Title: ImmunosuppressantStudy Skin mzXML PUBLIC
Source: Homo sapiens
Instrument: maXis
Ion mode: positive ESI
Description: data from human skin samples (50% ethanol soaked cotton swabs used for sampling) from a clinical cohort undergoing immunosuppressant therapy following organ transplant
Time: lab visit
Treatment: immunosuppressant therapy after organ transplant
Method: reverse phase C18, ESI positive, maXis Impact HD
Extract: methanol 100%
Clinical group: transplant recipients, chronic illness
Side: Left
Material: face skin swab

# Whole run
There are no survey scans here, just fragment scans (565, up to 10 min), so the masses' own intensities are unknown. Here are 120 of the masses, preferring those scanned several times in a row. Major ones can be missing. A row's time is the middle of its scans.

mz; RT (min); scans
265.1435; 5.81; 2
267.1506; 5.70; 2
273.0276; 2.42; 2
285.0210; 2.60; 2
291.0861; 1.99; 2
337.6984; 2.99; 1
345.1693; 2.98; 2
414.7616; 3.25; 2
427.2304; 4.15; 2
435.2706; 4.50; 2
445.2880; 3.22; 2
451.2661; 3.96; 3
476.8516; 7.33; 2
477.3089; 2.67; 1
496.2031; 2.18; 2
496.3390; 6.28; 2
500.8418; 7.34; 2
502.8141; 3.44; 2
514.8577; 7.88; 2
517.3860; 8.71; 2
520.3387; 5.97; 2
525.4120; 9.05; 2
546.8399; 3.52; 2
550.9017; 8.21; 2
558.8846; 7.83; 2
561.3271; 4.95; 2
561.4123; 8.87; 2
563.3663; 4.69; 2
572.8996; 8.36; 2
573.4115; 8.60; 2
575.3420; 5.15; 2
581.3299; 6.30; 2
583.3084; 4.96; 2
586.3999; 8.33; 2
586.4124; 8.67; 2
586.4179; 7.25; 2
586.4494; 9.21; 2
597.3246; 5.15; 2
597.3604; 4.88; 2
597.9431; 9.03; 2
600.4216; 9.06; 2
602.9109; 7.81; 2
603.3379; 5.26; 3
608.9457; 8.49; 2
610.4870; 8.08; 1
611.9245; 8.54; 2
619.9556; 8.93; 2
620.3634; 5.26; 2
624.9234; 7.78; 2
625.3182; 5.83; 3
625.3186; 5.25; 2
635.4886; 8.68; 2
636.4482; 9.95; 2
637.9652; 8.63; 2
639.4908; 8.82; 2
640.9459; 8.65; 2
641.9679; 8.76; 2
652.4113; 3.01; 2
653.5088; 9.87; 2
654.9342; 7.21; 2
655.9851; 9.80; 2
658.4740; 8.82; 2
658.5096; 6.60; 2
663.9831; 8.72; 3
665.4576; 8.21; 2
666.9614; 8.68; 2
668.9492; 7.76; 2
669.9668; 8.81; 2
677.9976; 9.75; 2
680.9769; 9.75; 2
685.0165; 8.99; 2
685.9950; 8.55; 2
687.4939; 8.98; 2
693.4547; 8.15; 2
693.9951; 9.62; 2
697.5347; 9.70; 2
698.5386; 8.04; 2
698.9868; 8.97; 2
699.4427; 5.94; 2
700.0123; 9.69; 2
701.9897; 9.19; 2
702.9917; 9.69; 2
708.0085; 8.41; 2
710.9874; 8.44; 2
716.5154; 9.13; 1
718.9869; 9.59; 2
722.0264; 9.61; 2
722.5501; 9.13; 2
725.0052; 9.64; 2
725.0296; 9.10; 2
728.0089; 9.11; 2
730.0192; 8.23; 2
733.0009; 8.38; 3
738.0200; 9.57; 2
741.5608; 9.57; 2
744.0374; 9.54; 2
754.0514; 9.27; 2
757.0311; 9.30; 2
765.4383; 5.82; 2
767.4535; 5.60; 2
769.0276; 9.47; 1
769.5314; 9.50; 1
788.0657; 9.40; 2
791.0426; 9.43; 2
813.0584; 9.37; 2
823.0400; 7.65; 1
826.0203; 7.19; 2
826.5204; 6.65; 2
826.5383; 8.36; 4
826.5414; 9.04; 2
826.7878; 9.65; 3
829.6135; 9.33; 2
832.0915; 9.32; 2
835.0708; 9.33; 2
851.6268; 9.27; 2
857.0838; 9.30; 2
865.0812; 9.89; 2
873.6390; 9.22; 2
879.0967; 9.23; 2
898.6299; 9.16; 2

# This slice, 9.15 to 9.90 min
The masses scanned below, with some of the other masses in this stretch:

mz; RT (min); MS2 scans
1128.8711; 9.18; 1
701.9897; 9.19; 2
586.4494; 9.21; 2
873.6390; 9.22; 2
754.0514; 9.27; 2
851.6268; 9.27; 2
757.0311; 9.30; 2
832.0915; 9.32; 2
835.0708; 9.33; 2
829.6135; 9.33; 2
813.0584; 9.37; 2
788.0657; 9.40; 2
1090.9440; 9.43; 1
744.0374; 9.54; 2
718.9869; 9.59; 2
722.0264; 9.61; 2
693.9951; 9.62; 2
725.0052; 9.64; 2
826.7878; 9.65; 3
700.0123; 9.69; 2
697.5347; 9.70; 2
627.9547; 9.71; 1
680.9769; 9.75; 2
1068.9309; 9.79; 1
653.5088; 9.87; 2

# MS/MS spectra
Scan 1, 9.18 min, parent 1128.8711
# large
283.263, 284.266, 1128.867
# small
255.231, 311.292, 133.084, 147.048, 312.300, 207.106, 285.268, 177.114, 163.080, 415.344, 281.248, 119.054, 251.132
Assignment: Tentative composition C60H122NO17+. (p = 0.50).
Candidates for C60H118O17 [M+NH4]+, with the chance of each: CCCCCCCCCCCCCCCC(=O)OCCOCCOCCOCCOCCOCCOCCOCCOCCOCCOCCOCCOCCOCCOC(=O)CCCCCCCCCCCCCCC (in silico): 0.14 | something else: 0.86
Annotated peaks: 255.231 = C16H31O2+ | 1128.867 = C60H122NO17+ (precursor)

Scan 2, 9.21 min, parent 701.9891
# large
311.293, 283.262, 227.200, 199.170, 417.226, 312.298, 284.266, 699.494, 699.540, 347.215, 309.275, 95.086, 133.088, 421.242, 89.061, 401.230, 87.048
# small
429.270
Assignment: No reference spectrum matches. No confident formula. Fragments with one fitting formula: 95.086 C7H11+, 89.061 C4H9O2+.

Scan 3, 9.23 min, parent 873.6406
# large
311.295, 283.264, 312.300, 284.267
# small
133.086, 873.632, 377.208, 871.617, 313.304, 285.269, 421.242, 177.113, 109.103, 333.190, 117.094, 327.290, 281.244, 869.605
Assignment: Tentative composition C47H94KO11+. This ion alone may not settle the call. (p = 0.57).
Annotated peaks: 377.208 = C20H34KO4+

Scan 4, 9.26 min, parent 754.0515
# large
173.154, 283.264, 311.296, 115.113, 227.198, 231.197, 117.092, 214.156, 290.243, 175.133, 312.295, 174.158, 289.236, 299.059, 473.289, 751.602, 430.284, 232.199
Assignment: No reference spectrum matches. No confident formula. Fragments with one fitting formula: 117.092 C6H13O2+.

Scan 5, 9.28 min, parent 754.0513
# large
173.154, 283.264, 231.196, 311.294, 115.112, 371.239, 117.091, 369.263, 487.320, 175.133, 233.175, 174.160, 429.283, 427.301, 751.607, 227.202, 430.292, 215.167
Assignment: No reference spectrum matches. No confident formula. Fragments with one fitting formula: 173.154 C10H21O2+, 115.112 C7H15O+.

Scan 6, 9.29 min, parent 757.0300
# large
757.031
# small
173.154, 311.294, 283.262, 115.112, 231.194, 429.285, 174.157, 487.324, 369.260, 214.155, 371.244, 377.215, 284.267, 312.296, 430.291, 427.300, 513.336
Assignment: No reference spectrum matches. No confident formula. Fragments with one fitting formula: 173.154 C10H21O2+, 115.112 C7H15O+.

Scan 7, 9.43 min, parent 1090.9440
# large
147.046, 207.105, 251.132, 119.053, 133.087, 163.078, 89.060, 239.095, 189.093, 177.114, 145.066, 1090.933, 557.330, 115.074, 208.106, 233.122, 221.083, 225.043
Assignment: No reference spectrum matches. No confident formula. Fragments with one fitting formula: 89.060 C4H9O2+. Often a marker: 89.060 (polyethylene glycol unit); isomers are possible.

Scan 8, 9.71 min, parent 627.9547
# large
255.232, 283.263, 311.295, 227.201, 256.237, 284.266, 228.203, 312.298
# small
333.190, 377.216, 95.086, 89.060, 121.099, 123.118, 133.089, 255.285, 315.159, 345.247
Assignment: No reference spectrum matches. No confident formula. Fragments with one fitting formula: 95.086 C7H11+, 89.060 C4H9O2+.

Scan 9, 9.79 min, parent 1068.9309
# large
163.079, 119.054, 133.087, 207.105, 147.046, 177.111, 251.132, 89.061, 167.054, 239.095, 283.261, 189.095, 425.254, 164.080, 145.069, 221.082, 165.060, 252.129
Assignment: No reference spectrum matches. No confident formula. Fragments with one fitting formula: 89.061 C4H9O2+. Often a marker: 89.061 (polyethylene glycol unit); isomers are possible.

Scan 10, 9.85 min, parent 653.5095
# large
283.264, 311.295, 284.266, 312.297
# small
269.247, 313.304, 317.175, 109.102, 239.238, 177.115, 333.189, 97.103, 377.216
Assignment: Tentative composition C37H74KO6+. This ion alone may not settle the call. (p = 0.51)

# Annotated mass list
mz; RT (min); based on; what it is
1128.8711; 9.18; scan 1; tentatively C60H122NO17+
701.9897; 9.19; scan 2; not assigned
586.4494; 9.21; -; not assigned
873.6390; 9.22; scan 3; tentatively C47H94KO11+, in a PEG-type series, so probably a contaminant
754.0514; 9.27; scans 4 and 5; not assigned
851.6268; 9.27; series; likely an ethoxylated polymer, one of a series 44.026 Da apart in neutral mass
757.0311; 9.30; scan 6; not assigned
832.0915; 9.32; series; likely an ethoxylated polymer, one of a series 44.026 Da apart in neutral mass
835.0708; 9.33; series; likely an ethoxylated polymer, one of a series 44.026 Da apart in neutral mass
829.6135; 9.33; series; likely an ethoxylated polymer, one of a series 44.026 Da apart in neutral mass
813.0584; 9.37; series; likely an ethoxylated polymer, one of a series 44.026 Da apart in neutral mass
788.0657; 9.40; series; likely an ethoxylated polymer, one of a series 44.026 Da apart in neutral mass
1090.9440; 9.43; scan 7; not assigned
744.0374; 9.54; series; likely an ethoxylated polymer, one of a series 44.026 Da apart in neutral mass
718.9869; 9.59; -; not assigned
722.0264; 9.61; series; likely an ethoxylated polymer, one of a series 44.026 Da apart in neutral mass
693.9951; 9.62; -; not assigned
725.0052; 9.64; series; likely an ethoxylated polymer, one of a series 44.026 Da apart in neutral mass
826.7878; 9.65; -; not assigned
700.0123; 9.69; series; likely an ethoxylated polymer, one of a series 44.026 Da apart in neutral mass
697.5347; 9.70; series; likely an ethoxylated polymer, one of a series 44.026 Da apart in neutral mass
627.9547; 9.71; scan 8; not assigned
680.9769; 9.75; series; likely an ethoxylated polymer, one of a series 44.026 Da apart in neutral mass
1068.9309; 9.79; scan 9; not assigned
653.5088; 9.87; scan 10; tentatively C37H74KO6+, in a PEG-type series, so probably a contaminant